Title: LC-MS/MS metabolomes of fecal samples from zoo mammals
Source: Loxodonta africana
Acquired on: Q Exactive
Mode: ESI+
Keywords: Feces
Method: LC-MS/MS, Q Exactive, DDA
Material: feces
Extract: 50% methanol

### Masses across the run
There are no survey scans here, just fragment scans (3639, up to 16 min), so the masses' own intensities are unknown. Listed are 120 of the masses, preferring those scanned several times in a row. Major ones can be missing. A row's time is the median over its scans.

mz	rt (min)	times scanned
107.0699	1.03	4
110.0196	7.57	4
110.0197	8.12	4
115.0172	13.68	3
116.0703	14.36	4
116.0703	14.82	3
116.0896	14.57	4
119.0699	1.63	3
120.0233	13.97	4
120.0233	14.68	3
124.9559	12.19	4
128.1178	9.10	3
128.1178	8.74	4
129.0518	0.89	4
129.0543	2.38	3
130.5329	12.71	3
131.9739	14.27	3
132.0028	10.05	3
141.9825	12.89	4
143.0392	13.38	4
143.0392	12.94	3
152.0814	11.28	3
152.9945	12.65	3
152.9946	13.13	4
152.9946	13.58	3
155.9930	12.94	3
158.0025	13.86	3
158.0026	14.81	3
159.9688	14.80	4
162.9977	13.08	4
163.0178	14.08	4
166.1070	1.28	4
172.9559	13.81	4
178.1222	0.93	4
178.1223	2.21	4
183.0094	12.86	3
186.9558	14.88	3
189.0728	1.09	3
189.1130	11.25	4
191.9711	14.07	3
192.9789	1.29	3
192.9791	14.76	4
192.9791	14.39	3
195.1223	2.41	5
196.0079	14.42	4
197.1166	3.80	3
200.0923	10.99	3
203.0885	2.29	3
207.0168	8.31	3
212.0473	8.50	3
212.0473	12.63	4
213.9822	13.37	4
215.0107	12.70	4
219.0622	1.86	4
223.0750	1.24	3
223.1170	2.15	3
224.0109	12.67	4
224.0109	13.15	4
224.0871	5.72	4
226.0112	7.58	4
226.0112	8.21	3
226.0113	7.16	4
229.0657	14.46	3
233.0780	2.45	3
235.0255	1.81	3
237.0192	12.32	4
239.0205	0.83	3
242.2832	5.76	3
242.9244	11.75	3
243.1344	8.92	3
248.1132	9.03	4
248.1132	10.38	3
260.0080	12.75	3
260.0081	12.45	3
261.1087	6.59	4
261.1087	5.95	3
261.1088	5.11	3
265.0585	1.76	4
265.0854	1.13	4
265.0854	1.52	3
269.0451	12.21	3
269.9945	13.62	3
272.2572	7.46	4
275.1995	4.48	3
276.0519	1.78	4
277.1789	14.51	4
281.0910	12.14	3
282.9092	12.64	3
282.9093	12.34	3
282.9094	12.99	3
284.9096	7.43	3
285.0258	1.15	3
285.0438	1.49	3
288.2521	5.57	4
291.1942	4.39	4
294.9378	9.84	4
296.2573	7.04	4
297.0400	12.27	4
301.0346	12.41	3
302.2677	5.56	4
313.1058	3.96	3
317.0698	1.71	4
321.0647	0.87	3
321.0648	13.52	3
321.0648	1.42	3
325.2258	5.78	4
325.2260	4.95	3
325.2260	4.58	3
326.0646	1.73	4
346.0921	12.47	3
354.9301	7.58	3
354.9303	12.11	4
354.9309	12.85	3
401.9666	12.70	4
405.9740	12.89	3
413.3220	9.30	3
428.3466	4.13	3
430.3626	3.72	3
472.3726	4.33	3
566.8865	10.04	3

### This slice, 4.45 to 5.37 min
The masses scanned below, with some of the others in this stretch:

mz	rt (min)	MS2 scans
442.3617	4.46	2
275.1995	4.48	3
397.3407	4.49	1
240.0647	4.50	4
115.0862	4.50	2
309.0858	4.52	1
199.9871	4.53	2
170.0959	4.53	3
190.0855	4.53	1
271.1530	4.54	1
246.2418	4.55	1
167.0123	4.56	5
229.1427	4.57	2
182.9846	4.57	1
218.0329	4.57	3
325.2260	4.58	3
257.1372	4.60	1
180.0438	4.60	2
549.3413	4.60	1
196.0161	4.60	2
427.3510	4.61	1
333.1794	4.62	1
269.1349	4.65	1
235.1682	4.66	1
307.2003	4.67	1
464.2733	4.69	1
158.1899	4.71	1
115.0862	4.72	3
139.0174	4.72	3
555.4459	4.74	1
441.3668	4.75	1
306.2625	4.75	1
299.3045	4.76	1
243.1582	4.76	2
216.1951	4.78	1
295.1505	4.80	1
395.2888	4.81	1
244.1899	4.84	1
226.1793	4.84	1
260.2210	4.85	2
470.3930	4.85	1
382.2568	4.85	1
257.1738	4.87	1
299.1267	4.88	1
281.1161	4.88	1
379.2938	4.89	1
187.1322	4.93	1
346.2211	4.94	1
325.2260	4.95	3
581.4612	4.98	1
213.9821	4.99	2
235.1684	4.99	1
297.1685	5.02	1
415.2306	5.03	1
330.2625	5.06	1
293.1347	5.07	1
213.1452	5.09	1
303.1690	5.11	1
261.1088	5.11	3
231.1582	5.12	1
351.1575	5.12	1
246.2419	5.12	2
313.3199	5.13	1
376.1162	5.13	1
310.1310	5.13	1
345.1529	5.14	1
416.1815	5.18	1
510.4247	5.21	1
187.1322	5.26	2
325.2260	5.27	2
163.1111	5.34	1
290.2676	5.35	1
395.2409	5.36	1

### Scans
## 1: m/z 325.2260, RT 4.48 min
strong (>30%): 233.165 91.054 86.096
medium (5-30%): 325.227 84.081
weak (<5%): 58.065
Putatively Denatonium (C21H29N2O, [M]+): CC[N+](CC)(CC(=O)Nc1c(C)cccc1C)Cc1ccccc1 A positional isomer or stereoisomer could give the same spectrum.

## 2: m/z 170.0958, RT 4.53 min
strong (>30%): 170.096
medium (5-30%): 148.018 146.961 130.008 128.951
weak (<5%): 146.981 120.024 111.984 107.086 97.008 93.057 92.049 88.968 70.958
Precursor loses C6H6 to 92.049. Ion formula probably C12H12N+.

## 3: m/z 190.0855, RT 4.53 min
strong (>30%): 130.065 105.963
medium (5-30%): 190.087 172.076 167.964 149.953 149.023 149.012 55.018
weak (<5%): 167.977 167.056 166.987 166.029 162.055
C11H12NO2+; most likely C11H11NO2 as [M+H]+. No structure assigned. Confidence 0.93.
Chance of each structure for C11H11NO2 [M+H]+: Indole-3-propionic acid, O=C(O)CCc1c[nH]c2ccccc12 33%; none of these 67%

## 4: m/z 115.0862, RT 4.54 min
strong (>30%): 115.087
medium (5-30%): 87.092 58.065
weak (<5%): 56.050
Precursor loses CO to 87.092. [M+H]+ of C5H10N2O; best candidate, uncertain: 1,3-Dimethyl-2-imidazolidinone, CN1CCN(C)C1=O. Confidence 0.68.
Chance of each structure for C5H10N2O [M+H]+: 1,3-Dimethyl-2-imidazolidinone, CN1CCN(C)C1=O 68%; 1-methylpiperazin-2-one, CN1CCNCC1=O 7%; none of these 25%

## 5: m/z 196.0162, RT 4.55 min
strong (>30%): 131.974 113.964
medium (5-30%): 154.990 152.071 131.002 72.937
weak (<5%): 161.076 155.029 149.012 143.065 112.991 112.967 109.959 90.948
Likely iron adduct ion: FeC6H10N3O+. Confidence 0.86.

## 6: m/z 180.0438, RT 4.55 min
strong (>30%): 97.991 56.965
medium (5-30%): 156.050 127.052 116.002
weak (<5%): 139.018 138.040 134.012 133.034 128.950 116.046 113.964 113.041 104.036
Likely calcium adduct ion: CaC6H10N3O+. Confidence 0.94.

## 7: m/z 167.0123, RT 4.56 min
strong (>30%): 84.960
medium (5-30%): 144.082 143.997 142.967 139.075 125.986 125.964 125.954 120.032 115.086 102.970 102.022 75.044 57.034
Likely calcium adduct ion: CaC5H7N2O2+. Confidence 0.60.

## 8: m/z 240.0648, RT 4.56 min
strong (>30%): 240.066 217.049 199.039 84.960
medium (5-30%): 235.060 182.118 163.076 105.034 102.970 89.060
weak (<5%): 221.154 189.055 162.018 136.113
Likely calcium adduct ion: CaC8H14N3O3+. Confidence 0.84.

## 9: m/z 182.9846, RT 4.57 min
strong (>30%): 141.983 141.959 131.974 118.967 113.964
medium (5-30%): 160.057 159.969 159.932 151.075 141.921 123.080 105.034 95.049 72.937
Reads as inorganic or metal-containing ion. Confidence 0.80.

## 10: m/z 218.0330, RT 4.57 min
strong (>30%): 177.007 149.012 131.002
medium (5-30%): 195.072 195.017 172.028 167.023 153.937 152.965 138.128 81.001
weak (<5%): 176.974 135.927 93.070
Reads as metal adduct ion. Confidence 0.84.

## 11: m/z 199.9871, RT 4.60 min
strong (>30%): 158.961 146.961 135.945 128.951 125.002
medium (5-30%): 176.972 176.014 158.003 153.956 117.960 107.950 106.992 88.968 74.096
Likely iron adduct ion: FeC5H8N2O3+. Confidence 0.95.

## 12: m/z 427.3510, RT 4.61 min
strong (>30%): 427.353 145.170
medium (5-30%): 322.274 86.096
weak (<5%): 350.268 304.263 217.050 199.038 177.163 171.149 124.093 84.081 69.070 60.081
Ion formula probably C24H47N2O4+. Confidence 0.54.

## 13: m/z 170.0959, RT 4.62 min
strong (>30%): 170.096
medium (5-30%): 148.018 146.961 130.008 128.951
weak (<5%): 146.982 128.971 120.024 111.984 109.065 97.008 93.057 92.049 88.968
Precursor loses C6H6 to 92.049. Ion formula probably C12H12N+.

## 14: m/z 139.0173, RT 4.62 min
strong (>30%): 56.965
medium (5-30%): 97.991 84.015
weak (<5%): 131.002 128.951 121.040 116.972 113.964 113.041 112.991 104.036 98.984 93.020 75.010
Likely calcium adduct ion: CaC4H7N2O+. Confidence 0.92.

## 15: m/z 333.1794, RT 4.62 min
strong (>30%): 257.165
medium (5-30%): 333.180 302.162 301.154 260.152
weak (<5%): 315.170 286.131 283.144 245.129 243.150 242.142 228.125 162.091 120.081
C18H25N2O4+; most likely C18H24N2O4 as [M+H]+. No structure assigned. Confidence 0.97.

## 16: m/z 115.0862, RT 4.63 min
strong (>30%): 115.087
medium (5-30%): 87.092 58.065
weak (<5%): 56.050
Precursor loses CO to 87.092. [M+H]+ of C5H10N2O; best candidate, uncertain: 1,3-Dimethyl-2-imidazolidinone, CN1CCN(C)C1=O. Confidence 0.68.
Chance of each structure for C5H10N2O [M+H]+: 1,3-Dimethyl-2-imidazolidinone, CN1CCN(C)C1=O 68%; 1-methylpiperazin-2-one, CN1CCNCC1=O 7%; none of these 25%

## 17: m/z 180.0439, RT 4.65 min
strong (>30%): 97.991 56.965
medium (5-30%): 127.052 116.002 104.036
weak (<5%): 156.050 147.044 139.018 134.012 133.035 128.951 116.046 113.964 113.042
Likely calcium adduct ion: CaC6H10N3O+. Confidence 0.94.

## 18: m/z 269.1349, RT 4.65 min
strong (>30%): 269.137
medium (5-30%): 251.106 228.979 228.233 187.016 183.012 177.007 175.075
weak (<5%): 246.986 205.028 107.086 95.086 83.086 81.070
Ion formula probably C12H22NaO5+. This ion alone may not settle the call.

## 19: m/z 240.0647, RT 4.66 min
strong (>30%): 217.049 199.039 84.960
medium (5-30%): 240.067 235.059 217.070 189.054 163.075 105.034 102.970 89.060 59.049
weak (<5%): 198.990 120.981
Likely calcium adduct ion: CaC8H14N3O3+. Confidence 0.84.

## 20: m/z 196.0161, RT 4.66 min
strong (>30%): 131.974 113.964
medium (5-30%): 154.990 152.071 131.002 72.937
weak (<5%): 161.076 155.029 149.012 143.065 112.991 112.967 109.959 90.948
Likely iron adduct ion: FeC6H10N3O+. Confidence 0.86.

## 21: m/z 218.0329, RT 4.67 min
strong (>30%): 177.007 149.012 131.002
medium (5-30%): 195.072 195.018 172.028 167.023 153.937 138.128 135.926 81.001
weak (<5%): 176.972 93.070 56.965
Reads as metal adduct ion. Confidence 0.84.

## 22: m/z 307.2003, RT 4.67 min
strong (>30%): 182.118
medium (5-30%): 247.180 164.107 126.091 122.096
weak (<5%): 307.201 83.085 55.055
Ion formula probably C17H27N2O3+. Confidence 0.51.

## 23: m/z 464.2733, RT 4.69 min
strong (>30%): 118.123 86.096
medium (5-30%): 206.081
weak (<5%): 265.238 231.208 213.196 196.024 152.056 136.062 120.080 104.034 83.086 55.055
By mass alone: 118.123 C6H16NO+, 86.096 C5H12N+. Commonly read as 86.096 (leucine or isoleucine immonium), though other structures fit.

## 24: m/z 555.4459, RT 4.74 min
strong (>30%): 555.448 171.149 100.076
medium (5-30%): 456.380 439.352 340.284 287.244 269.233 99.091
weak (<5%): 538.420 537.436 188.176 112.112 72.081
Ion formula probably C30H59N4O5+. Confidence 0.86.

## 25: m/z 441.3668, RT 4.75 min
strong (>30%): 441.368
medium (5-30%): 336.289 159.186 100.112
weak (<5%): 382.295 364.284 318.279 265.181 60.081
Formula only (level 4): C25H48N2O4, [M+H]+.

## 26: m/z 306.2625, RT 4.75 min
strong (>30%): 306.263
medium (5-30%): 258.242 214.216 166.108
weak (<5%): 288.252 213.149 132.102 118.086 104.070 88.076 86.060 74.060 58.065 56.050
Ion formula probably C16H36NO4+. Confidence 0.89.
Chance of each structure for C16H35NO4 [M+H]+: 3-[decyl(2,3-dihydroxypropyl)amino]propane-1,2-diol, CCCCCCCCCCN(CC(O)CO)CC(O)CO 9%; CCCCCCCCCC[N+]([O-])(CCO)CCOCCO (in silico) 6%; none of these 85%

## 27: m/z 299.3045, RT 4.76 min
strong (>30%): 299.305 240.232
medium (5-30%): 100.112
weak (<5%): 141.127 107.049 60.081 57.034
C18H39N2O+; most likely C18H38N2O as [M+H]+. No structure assigned. Confidence 0.96.
Chance of each structure: N-[3-(propylamino)propyl]dodecanamide, CCCCCCCCCCCC(=O)NCCCNCCC as [M+H]+ 27%; 3-(dodecanoylamino)propyl-trimethylazanium, CCCCCCCCCCCC(=O)NCCC[N+](C)(C)C as [M]+ 5%; none of these 68%

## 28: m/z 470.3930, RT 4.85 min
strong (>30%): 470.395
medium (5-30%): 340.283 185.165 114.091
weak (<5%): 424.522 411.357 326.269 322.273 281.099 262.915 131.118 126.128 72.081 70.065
Ion formula probably C26H52N3O4+. A better scan would help confirm this. Confidence 0.77.

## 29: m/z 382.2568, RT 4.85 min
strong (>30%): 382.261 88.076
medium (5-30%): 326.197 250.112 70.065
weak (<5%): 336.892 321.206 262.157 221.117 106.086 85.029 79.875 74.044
C21H36NO5+; most likely C21H35NO5 as [M+H]+. No structure assigned. A better scan would help confirm this. Confidence 0.87.

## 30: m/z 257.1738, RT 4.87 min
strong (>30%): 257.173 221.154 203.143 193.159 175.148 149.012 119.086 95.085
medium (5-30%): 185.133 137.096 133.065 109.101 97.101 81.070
Precursor loses 2 H2O to 221.154, 3 H2O to 203.143, CH2O2 + H2O to 193.159. C14H25O4+; most likely C14H24O4 as [M+H]+. No structure assigned. Confidence 0.93.

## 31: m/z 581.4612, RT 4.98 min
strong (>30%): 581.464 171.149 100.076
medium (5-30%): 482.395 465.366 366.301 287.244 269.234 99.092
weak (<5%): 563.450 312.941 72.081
C32H61N4O5+; most likely C32H60N4O5 as [M+H]+. No structure assigned. Confidence 0.71.

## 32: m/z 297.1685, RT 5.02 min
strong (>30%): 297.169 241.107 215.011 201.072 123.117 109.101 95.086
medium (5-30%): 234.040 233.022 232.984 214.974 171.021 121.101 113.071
Precursor loses C4H8 to 241.107. Ion formula probably C16H25O5+. This ion alone may not settle the call.

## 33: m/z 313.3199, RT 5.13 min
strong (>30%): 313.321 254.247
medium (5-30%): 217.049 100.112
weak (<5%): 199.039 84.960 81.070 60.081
Precursor loses C3H9N to 254.247. Ion formula probably C19H41N2O+. Confidence 0.76.

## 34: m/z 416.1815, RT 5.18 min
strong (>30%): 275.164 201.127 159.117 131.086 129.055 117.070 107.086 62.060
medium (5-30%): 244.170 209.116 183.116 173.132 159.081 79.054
Precursor loses C2H8NO4P to 275.164. By mass alone: 159.117 C12H15+, 129.055 C6H9O3+, 117.070 C9H9+, 107.086 C8H11+, 62.060 C2H8NO+. Ranked ion formulas (unconfirmed): C19H31NO7P+, score 0.19.

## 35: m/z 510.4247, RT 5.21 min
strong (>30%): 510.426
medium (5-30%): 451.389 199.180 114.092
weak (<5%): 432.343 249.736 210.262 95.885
By mass alone: 114.092 C6H12NO+. Ranked ion formulas (unconfirmed): C29H56N3O4+, score 0.45.

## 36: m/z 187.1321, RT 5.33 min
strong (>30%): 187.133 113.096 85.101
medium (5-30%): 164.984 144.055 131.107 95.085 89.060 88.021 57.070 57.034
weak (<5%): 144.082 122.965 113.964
[M+H-H2O]+ of C10H20O4; best candidate, uncertain: [(2R)-2,3-dihydroxypropyl] heptanoate, CCCCCCC(=O)OCC(O)CO. Confidence 0.51.
Chance of each structure for C10H20O4 [M+H-H2O]+: [(2R)-2,3-dihydroxypropyl] heptanoate, CCCCCCC(=O)OCC(O)CO 51%; 1,3-dihydroxypropan-2-yl heptanoate, CCCCCCC(=O)OC(CO)CO 5%; none of these 44%

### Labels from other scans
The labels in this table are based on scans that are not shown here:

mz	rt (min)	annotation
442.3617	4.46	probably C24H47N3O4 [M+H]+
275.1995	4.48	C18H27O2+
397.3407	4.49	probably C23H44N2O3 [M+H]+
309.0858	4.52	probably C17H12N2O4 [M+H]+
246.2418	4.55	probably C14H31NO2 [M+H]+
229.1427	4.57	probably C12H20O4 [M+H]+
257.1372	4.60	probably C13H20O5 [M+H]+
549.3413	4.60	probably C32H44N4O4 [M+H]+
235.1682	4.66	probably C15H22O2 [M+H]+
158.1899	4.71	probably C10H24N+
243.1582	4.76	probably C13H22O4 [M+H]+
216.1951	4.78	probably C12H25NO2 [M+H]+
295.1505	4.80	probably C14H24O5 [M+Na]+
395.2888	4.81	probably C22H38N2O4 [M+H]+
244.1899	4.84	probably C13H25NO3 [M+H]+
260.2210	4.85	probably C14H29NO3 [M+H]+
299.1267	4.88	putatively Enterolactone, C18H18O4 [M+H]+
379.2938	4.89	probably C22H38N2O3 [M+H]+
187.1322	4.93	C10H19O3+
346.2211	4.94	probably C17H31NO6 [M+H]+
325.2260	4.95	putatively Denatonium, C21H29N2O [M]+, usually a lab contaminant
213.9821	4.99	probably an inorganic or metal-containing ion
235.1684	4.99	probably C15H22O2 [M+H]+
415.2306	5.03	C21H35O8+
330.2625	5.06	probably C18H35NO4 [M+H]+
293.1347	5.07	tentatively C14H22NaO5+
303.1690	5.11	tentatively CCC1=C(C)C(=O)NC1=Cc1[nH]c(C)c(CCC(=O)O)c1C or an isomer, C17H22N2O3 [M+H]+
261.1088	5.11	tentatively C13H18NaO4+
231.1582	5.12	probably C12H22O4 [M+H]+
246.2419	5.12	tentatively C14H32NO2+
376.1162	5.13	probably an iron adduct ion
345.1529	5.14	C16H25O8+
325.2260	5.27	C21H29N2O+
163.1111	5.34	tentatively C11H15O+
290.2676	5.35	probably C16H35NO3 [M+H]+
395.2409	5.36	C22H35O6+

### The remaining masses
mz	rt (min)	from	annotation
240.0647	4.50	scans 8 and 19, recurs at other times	probably a calcium adduct ion (perhaps background, or a peak's tail)
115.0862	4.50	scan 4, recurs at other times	tentatively 1,3-Dimethyl-2-imidazolidinone, C5H10N2O [M+H]+ (perhaps background, or a peak's tail)
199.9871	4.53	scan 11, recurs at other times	probably an iron adduct ion (perhaps background, or a peak's tail)
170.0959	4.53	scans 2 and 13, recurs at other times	tentatively C12H12N+ (perhaps background, or a peak's tail)
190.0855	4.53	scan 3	probably C11H11NO2 [M+H]+
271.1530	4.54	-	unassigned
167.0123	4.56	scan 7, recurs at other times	probably a calcium adduct ion (perhaps background, or a peak's tail)
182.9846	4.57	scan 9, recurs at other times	probably an inorganic or metal-containing ion (perhaps background, or a peak's tail)
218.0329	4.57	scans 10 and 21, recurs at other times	probably a metal adduct ion (perhaps background, or a peak's tail)
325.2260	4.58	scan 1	putatively Denatonium, C21H29N2O [M]+, usually a lab contaminant
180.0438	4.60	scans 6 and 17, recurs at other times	probably a calcium adduct ion (perhaps background, or a peak's tail)
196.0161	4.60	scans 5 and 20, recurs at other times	probably an iron adduct ion (perhaps background, or a peak's tail)
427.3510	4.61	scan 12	tentatively C24H47N2O4+
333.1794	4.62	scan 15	probably C18H24N2O4 [M+H]+
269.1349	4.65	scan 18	tentatively C12H22NaO5+
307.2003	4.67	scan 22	tentatively C17H27N2O3+
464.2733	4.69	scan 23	unassigned
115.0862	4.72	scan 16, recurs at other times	tentatively 1,3-Dimethyl-2-imidazolidinone, C5H10N2O [M+H]+ (perhaps background, or a peak's tail)
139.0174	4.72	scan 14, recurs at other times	probably a calcium adduct ion (perhaps background, or a peak's tail)
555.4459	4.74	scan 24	tentatively C30H59N4O5+
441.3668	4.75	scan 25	probably C25H48N2O4 [M+H]+
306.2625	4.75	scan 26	tentatively C16H36NO4+
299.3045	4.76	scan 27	probably C18H38N2O [M+H]+
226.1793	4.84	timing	probably [M+H-H2O]+ of the molecule that gives 244.1899 (C13H25NO3)
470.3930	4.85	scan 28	tentatively C26H52N3O4+
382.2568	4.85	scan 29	probably C21H35NO5 [M+H]+
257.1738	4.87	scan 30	probably C14H24O4 [M+H]+
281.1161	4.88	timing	probably [M+H-H2O]+ of the molecule that gives 299.1267 (putatively Enterolactone)
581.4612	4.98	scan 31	probably C32H60N4O5 [M+H]+
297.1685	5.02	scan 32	tentatively C16H25O5+
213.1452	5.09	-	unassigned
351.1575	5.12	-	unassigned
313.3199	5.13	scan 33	tentatively C19H41N2O+
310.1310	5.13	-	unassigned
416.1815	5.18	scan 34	unassigned
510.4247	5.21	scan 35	unassigned
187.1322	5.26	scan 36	tentatively [(2R)-2,3-dihydroxypropyl] heptanoate, C10H20O4 [M+H-H2O]+

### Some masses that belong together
- At 4.84 min, 2 masses probably come from one molecule, C13H25NO3: 244.1899 [M+H]+ and 226.1793 [M+H-H2O]+.
- At 4.88 min, 2 masses probably come from one molecule, putatively Enterolactone (C18H18O4): 299.1267 [M+H]+ and 281.1161 [M+H-H2O]+.